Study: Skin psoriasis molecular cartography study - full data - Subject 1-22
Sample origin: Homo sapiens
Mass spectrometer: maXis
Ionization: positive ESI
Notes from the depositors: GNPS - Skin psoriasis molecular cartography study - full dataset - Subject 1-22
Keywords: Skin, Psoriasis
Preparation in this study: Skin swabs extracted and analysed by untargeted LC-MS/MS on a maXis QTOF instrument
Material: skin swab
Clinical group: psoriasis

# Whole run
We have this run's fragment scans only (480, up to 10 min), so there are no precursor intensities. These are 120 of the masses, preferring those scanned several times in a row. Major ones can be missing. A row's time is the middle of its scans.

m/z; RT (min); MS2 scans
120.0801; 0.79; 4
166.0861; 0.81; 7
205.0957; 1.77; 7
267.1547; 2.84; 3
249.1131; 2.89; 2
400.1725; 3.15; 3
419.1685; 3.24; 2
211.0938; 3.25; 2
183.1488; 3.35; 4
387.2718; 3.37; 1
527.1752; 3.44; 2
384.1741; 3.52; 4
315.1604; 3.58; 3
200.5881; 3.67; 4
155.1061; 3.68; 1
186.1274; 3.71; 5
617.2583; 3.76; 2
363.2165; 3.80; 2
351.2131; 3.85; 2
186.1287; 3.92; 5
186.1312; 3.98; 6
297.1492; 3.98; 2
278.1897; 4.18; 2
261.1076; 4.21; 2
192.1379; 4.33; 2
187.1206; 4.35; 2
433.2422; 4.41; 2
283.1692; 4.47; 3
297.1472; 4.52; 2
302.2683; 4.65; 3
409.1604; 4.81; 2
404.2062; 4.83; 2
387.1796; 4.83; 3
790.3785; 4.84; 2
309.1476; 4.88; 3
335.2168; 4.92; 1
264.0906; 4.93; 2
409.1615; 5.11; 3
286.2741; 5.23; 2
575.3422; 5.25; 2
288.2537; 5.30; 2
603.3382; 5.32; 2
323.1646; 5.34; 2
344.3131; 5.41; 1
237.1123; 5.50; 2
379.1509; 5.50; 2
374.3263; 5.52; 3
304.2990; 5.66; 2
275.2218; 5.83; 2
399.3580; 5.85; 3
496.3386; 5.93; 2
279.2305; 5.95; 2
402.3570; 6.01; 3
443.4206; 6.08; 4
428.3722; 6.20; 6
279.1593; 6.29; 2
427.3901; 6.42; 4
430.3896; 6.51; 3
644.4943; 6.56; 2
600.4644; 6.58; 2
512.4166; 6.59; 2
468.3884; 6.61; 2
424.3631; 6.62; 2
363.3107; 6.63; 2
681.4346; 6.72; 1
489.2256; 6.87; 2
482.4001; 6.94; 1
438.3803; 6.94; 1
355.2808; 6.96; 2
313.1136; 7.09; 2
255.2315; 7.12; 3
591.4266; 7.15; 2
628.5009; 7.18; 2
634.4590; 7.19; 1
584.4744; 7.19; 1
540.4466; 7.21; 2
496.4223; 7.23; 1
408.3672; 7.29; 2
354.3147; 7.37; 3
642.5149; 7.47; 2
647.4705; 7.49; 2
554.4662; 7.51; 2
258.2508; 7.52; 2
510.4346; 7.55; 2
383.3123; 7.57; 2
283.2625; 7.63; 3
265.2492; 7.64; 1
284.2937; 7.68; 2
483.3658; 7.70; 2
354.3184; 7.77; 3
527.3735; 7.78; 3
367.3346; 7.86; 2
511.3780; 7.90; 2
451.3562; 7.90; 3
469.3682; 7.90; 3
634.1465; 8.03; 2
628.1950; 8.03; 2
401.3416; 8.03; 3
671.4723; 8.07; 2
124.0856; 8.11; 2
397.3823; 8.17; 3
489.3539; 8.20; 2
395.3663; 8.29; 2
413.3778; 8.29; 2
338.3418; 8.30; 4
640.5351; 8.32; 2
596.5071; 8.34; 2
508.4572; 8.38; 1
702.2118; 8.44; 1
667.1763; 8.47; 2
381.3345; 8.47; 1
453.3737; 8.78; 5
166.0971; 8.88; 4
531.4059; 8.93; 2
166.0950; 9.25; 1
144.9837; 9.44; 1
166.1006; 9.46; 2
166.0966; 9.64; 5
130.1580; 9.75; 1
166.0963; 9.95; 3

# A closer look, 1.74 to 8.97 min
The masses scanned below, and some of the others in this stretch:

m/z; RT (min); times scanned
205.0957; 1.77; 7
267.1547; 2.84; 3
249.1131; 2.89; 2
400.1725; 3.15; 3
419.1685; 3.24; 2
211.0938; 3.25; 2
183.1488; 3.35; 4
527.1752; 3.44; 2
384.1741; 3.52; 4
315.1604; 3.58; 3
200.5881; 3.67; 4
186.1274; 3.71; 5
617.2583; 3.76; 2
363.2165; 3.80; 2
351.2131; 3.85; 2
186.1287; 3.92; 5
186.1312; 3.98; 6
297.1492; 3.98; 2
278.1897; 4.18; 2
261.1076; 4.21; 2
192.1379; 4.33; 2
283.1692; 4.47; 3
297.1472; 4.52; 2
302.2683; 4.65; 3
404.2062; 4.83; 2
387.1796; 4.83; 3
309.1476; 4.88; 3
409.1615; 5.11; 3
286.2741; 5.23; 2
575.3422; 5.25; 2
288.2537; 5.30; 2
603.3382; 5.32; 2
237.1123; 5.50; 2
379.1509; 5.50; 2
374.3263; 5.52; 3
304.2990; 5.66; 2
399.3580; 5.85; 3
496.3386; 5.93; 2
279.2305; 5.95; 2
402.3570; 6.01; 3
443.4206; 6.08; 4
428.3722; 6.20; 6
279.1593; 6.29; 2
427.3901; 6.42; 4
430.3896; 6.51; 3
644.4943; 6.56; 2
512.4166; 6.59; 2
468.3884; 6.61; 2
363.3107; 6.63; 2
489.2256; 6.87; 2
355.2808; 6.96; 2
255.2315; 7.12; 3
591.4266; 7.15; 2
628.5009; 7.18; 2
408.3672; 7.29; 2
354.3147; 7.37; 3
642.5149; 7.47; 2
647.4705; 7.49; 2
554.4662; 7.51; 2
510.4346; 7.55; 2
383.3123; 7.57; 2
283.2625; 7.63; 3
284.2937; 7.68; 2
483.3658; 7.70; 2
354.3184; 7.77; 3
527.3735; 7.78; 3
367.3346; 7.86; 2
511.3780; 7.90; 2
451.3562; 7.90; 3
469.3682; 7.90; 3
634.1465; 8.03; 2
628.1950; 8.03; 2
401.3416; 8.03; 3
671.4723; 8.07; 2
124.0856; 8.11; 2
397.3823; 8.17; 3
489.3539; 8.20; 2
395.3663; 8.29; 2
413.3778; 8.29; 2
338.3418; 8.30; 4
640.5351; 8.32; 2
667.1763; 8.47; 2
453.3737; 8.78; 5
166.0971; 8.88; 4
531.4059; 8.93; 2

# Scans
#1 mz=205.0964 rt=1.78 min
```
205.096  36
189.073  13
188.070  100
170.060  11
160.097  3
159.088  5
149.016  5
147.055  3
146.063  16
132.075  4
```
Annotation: Putatively Tryptophan (C11H12N2O2, [M+H]+): NC(Cc1c[nH]c2ccccc12)C(=O)O. Belongs to Organoheterocyclic compounds / Indoles and derivatives.
Annotated peaks:
m/z 170.060 C11H8NO+ loss of H2O + NH3
m/z 188.070 C11H10NO2+ loss of NH3
m/z 205.096 precursor

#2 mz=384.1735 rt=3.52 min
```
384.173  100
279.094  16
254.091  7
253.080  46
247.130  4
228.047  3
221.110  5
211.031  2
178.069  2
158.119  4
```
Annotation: C21H25N3O2S, [M+H]+: Quetiapine or an isomer (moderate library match). OCCOCCN1CCN(C2=Nc3ccccc3Sc3ccccc32)CC1. Class: Organoheterocyclic compounds > Benzothiazepines.
Annotated peaks:
m/z 178.069 C10H12NS+
m/z 221.110 C12H17N2S+
m/z 253.080 C15H13N2S+
m/z 279.094 C17H15N2S+
m/z 384.173 precursor

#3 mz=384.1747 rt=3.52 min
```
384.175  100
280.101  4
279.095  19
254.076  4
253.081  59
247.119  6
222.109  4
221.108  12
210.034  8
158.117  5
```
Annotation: [M+H]+ of C21H25N3O2S. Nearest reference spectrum Quetiapine, OCCOCCN1CCN(C2=Nc3ccccc3Sc3ccccc32)CC1; the fit is partial, so an isomer is as likely. Class: Benzothiazepines.
Annotated peaks:
m/z 158.117 C8H16NO2+
m/z 221.108 C15H13N2+
m/z 253.081 C15H13N2S+
m/z 279.095 C17H15N2S+
m/z 384.175 precursor

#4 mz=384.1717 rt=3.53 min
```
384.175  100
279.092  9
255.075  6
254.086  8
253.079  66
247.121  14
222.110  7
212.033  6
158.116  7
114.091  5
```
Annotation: Formula C21H25N3O2S, ion [M+H]+. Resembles Quetiapine (OCCOCCN1CCN(C2=Nc3ccccc3Sc3ccccc32)CC1) but not peak for peak; possibly an isomer. Belongs to Organoheterocyclic compounds > Benzothiazepines.
Annotated peaks:
m/z 247.121 C17H15N2+
m/z 253.079 C15H13N2S+
m/z 254.086 C15H14N2S+•
m/z 384.175 precursor

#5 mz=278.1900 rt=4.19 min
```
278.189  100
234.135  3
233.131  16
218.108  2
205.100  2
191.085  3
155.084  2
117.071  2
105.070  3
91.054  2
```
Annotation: Composition C20H24N+; not identified further. Confidence 1.00. Likely class: Dibenzocycloheptenes.
Annotated peaks:
m/z 91.054 C7H7+
m/z 105.070 C8H9+
m/z 117.071 C9H9+
m/z 155.084 C12H11+
m/z 191.085 C15H11+ loss of C5H13N
m/z 205.100 C16H13+ loss of C4H11N
m/z 218.108 C17H14+•
m/z 233.131 C18H17+ loss of C2H7N
m/z 278.189 precursor

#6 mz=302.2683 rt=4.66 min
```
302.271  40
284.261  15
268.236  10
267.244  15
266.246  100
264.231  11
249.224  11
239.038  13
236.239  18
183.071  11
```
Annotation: Composition C17H36NO3+; not identified further. Confidence 0.92.
Annotated peaks:
m/z 236.239 C16H30N+
m/z 266.246 C17H32NO+ loss of 2 H2O
m/z 302.271 precursor
Ranked candidates for C17H35NO3 [M+H]+:
2-dodecyl-5-(hydroxymethyl)pyrrolidine-3,4-diol, CCCCCCCCCCCCC1NC(CO)C(O)C1O: 15%
2-(hydroxymethyl)-6-undecylpiperidine-3,4-diol, CCCCCCCCCCCC1CC(O)C(O)C(CO)N1: 9%
2-(1-hydroxytridecyl)pyrrolidine-3,4-diol, CCCCCCCCCCCCC(O)C1NCC(O)C1O: 7%
other: 69%

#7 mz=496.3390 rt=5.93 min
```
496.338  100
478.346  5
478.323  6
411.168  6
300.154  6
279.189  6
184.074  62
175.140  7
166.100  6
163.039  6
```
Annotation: Composition C24H51NO7P+; not identified further. Confidence 0.99. Likely class: Glycerophospholipids.
Annotated peaks:
m/z 163.039 C9H7O3+
m/z 184.074 C5H15NO4P+
m/z 496.338 precursor

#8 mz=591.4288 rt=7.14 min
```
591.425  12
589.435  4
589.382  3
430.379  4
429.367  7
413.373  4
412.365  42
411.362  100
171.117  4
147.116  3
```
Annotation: C35H59O7+; most likely C35H58O7 as [M+H]+. No structure assigned. Confidence 0.91.
Annotated peaks:
m/z 171.117 C13H15+
m/z 411.362 C29H47O+
m/z 591.425 precursor
Ranked candidates for C35H58O7 [M+H]+:
CCC(CCC(C)C1CCC2C3C(=O)C=C4CC(OC5OC(CO)C(O)C(O)C5O)CCC4(C)C3CCC12C)C(C)C: 47%
other: 53%

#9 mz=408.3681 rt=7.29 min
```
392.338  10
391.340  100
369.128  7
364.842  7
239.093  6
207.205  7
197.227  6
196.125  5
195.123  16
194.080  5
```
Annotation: C22H50NO5+; most likely C22H46O5 as [M+NH4]+. No structure assigned. Confidence 0.92. Likely class: Organooxygen compounds.
Annotated peaks:
m/z 195.123 C8H19O5+
m/z 197.227 C14H29+
m/z 391.340 C22H47O5+ loss of NH3
m/z 392.338 C21H46NO5+ loss of CH4
Ranked candidates for C22H46O5 [M+NH4]+:
2-[2-[2-(2-tetradecoxyethoxy)ethoxy]ethoxy]ethanol, CCCCCCCCCCCCCCOCCOCCOCCOCCO: 48%
other: 52%

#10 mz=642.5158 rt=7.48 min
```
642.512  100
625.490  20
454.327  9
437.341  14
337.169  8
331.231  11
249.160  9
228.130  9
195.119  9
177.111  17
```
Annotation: Ion formula probably C33H72NO10+. This scan alone may not settle the call.

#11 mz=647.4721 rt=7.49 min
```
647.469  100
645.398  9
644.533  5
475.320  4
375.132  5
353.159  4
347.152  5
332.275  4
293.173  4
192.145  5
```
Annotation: Ion formula probably C33H68NaO10+. Another ion of the same compound would help confirm this.

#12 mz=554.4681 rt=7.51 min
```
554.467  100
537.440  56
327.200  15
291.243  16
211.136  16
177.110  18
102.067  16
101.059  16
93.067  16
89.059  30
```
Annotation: Precursor loses NH3 to 537.440. Fragments with one fitting formula: 89.059 C4H9O2+. No formula scored well. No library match.

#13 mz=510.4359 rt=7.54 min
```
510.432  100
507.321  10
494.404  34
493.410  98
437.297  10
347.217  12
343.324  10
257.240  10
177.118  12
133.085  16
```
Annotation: Composition C27H60NO7+; not identified further. Confidence 0.98. Likely class: Organooxygen compounds. This scan alone may not settle the call.
Annotated peaks:
m/z 493.410 C27H57O7+ loss of NH3
m/z 494.404 C26H56NO7+ loss of CH4
m/z 510.432 precursor

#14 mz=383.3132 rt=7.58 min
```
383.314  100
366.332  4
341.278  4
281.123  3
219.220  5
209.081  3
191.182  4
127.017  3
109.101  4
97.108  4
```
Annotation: Ion formula probably C21H44NaO4+. Another ion of the same compound would help confirm this.

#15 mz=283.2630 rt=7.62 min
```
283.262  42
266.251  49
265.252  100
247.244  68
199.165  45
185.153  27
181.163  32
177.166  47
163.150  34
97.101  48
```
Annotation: Composition C18H35O2+; not identified further. Much of the strong signal is not assigned to this ion.

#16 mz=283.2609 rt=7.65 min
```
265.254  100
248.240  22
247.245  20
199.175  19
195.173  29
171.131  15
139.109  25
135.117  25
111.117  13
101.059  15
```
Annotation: Ion formula probably C18H35O2+. Confidence 0.68.
Annotated peaks:
m/z 101.059 C5H9O2+
m/z 111.117 C8H15+
m/z 135.117 C10H15+
m/z 195.173 C13H23O+ loss of C5H12O
m/z 265.254 C18H33O+ loss of H2O

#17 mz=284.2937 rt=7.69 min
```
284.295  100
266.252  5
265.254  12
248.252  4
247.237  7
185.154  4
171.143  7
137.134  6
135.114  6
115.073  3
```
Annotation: Ion formula probably C18H38NO+.

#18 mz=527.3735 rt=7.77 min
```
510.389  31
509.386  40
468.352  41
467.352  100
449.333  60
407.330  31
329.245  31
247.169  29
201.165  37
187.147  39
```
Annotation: Ion formula probably C33H51O5+. Much of the strong signal is not assigned to this ion.

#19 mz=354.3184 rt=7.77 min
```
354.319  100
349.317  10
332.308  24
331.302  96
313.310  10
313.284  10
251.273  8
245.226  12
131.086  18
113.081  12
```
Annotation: Fragments with one fitting formula: 131.086 C10H11+. No formula scored well. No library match.

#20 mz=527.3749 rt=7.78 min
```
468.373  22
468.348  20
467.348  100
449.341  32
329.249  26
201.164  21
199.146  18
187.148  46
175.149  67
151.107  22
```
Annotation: Ion formula probably C33H51O5+. Confidence 0.83.
Annotated peaks:
m/z 175.149 C13H19+
m/z 187.148 C14H19+
m/z 201.164 C15H21+
m/z 329.249 C22H33O2+
m/z 449.341 C31H45O2+ loss of C2H6O3
m/z 467.348 C31H47O3+ loss of C2H4O2

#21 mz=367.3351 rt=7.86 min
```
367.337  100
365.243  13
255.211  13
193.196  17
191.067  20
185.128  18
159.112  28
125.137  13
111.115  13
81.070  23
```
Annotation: Ion formula probably C27H43+. This scan alone may not settle the call.

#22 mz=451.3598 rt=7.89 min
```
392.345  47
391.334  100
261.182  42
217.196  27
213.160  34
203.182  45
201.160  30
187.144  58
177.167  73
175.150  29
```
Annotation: No formula scored well. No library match.

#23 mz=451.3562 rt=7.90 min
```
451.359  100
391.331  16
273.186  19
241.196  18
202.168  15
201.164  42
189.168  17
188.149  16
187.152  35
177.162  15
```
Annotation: Composition C31H47O2+; not identified further.

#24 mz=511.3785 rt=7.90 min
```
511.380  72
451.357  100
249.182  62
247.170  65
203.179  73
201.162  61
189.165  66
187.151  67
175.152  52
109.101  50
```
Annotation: Composition C33H51O4+; not identified further.

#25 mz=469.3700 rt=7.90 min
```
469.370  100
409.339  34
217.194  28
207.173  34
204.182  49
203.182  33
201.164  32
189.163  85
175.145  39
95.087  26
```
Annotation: Composition C31H49O3+; not identified further. This scan alone may not settle the call. Much of the strong signal is not assigned to this ion.

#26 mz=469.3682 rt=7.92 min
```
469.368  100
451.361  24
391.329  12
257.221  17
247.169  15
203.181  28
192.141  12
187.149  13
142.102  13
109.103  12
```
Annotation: Ion formula probably C31H49O3+.

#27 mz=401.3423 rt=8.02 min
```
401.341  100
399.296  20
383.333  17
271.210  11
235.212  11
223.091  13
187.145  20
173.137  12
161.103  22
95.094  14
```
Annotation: Ion formula probably C27H45O2+. This scan alone may not settle the call.

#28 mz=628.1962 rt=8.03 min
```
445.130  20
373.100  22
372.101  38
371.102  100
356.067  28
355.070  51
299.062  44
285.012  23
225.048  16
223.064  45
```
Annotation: Likely siloxane background ion. Confidence 0.95.

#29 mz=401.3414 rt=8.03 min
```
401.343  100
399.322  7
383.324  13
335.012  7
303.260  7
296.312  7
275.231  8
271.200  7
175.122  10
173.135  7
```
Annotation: Ion formula probably C27H45O2+.

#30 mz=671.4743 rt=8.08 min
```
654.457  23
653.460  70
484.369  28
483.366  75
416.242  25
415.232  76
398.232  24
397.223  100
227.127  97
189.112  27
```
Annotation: Ion formula probably C37H67O10+.
Annotated peaks:
m/z 189.112 C9H17O4+
m/z 227.127 C12H19O4+
m/z 397.223 C21H33O7+
m/z 398.232 C21H34O7+•
m/z 415.232 C21H35O8+
m/z 416.242 C21H36O8+•
m/z 483.366 C28H51O6+
m/z 653.460 C37H65O9+ loss of H2O

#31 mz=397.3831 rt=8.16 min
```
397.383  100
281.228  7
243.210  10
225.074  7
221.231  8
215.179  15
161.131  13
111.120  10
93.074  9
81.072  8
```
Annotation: Ion formula probably C29H49+.

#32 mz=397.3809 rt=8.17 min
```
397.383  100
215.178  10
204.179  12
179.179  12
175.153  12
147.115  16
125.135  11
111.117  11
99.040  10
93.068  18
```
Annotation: Ion formula probably C29H49+. This scan alone may not settle the call.

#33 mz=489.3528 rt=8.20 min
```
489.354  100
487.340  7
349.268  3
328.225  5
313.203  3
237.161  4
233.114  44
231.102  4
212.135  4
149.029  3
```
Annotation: Ion formula probably C30H49O5+. This scan alone may not settle the call.

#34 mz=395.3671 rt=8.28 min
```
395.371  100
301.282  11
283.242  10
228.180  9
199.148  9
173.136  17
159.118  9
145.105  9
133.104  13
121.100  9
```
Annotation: No formula scored well. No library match.

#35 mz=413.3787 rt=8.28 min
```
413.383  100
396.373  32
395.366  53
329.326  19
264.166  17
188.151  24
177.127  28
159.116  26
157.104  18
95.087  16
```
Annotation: Precursor loses H2O to 395.366. Tentative formulas, best first: C29H49O+ 0.87. Assuming C29H49O+: fragments: 395.366 C29H47+, 177.127 C12H17O+, 159.116 C12H15+. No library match.

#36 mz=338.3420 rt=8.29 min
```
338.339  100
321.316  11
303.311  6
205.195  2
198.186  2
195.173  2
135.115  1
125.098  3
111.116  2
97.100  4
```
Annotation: A weak lead: FA 22:1 amide, C22H43NO, [M+H]+.

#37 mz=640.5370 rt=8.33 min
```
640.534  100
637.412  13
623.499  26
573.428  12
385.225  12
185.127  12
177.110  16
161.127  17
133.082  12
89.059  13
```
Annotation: Ion formula probably C34H74NO9+. This scan alone may not settle the call.

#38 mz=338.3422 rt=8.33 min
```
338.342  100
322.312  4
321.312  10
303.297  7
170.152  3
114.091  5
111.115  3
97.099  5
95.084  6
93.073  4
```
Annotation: Probably FA 22:1 amide, C22H43NO, as [M+H]+.

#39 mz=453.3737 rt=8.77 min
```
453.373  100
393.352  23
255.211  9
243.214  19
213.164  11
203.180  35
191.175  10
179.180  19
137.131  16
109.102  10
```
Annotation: Composition C31H49O2+; not identified further. Confidence 0.95.
Annotated peaks:
m/z 109.102 C8H13+
m/z 137.131 C10H17+
m/z 179.180 C13H23+
m/z 203.180 C15H23+
m/z 213.164 C16H21+
m/z 255.211 C19H27+
m/z 393.352 C29H45+ loss of C2H4O2
m/z 453.373 precursor
Ranked candidates:
COC(=O)C12CCC(C)(C)CC1C1=CCC3C4(C)CC=CC(C)(C)C4CCC3(C)C1(C)CC2 as [M+H]+: 17%
COC(=O)C12CCC(C)(C)CC1C1=CCC3C4(C)CCC(O)C(C)(C)C4CCC3(C)C1(C)CC2 as [M+H-H2O]+: 8%
COC(=O)C12CCC(C)(C)CC1C1=CCC3C4(C)CCC(=C(C)C)C4CCC3(C)C1(C)CC2 as [M+H]+: 4%
COC(=O)C1(C)CCC2(C)CCC3(C)C(=CCC4C5(C)CC=CC(C)(C)C5CCC43C)C2C1 as [M+H]+ (in silico): 3%
other: 68%

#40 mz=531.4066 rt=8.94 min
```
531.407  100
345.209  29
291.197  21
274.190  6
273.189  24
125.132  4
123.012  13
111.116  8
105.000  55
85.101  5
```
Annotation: Level 2: C30H58O5S | [M+H]+ | CCCCCCCCCCCCOC(=O)CCSCCC(=O)OCCCCCCC(O)CCCCC Chain isomers are possible. Compound class: Carboxylic acids and derivatives.
Annotated peaks:
m/z 85.101 C6H13+
m/z 105.000 C3H5O2S+
m/z 111.116 C8H15+
m/z 123.012 C3H7O3S+
m/z 125.132 C9H17+
m/z 273.189 C15H29O2S+
m/z 345.209 C18H33O4S+
m/z 531.407 precursor

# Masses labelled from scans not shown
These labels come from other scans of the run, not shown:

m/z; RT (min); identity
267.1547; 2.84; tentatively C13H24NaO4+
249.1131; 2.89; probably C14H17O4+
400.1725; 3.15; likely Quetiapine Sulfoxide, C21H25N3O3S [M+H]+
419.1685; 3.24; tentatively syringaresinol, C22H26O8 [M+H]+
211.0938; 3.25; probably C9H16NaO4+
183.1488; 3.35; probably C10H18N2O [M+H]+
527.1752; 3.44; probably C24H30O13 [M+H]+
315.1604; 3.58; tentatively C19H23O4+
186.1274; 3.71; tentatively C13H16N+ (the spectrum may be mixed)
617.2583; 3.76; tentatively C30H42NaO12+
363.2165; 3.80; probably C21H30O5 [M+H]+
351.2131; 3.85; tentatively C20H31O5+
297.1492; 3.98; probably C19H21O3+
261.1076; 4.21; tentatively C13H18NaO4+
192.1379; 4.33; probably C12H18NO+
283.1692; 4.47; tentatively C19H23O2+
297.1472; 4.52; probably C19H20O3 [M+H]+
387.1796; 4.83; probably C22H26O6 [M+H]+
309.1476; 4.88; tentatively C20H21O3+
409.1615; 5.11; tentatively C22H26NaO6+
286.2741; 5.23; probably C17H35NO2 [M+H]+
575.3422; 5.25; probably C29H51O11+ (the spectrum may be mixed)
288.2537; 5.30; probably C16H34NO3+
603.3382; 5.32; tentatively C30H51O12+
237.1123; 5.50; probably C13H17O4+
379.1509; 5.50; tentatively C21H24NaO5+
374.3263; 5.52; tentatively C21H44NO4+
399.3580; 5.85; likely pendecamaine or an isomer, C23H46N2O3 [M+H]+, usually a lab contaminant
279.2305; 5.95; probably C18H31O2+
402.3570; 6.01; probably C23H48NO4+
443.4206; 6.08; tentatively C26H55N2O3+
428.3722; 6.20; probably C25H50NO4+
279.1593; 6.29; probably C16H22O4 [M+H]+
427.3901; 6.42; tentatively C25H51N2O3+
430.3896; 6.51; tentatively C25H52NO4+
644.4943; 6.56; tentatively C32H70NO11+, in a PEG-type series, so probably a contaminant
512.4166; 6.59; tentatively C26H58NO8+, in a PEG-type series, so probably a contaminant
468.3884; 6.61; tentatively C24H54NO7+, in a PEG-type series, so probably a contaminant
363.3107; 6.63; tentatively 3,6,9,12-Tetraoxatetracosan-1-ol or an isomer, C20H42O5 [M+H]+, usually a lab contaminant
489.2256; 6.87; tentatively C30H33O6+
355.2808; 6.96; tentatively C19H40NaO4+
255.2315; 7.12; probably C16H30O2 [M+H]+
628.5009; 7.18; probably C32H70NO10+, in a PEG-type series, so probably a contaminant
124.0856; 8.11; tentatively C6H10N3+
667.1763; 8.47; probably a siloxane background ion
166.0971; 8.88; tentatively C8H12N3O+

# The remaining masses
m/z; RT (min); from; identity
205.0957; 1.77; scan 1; putatively Tryptophan, C11H12N2O2 [M+H]+
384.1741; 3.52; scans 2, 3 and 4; tentatively Quetiapine or an isomer, C21H25N3O2S [M+H]+
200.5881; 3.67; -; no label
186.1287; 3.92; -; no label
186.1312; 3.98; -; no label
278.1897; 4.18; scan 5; C20H24N+
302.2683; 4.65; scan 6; C17H36NO3+
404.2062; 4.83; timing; probably [M+NH4]+ of the molecule that gives 387.1796 (C22H26O6)
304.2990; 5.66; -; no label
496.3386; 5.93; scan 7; C24H51NO7P+
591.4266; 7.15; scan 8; probably C35H58O7 [M+H]+
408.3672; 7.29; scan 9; probably C22H46O5 [M+NH4]+
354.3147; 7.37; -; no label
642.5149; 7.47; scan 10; tentatively C33H72NO10+
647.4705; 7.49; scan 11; tentatively C33H68NaO10+
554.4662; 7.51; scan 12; no label
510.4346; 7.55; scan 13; probably C27H60NO7+
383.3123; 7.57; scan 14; tentatively C21H44NaO4+
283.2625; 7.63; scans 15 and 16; probably C18H35O2+ (the spectrum may be mixed)
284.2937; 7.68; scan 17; tentatively C18H38NO+
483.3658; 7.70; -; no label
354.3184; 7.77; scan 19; no label
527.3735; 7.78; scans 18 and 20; tentatively C33H51O5+ (the spectrum may be mixed)
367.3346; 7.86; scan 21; tentatively C27H43+
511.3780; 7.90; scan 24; probably C33H51O4+
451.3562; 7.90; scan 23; probably C31H47O2+
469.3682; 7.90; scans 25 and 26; probably C31H49O3+ (the spectrum may be mixed)
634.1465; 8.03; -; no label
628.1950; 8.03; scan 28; probably a siloxane background ion
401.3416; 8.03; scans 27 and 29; tentatively C27H45O2+
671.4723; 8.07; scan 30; tentatively C37H67O10+
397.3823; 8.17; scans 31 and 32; tentatively C29H49+
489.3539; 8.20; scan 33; tentatively C30H49O5+
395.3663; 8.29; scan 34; no label
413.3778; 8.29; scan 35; no label
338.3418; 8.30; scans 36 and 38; likely FA 22:1 amide, C22H43NO [M+H]+, usually a lab contaminant
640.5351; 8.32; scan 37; tentatively C34H74NO9+
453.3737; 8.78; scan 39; C31H49O2+
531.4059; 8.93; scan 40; putatively CCCCCCCCCCCCOC(=O)CCSCCC(=O)OCCCCCCC(O)CCCCC or an isomer, C30H58O5S [M+H]+, usually a lab contaminant

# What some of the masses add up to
- At 4.83 min, 2 masses probably come from one molecule, C22H26O6: 387.1796 [M+H]+ and 404.2062 [M+NH4]+.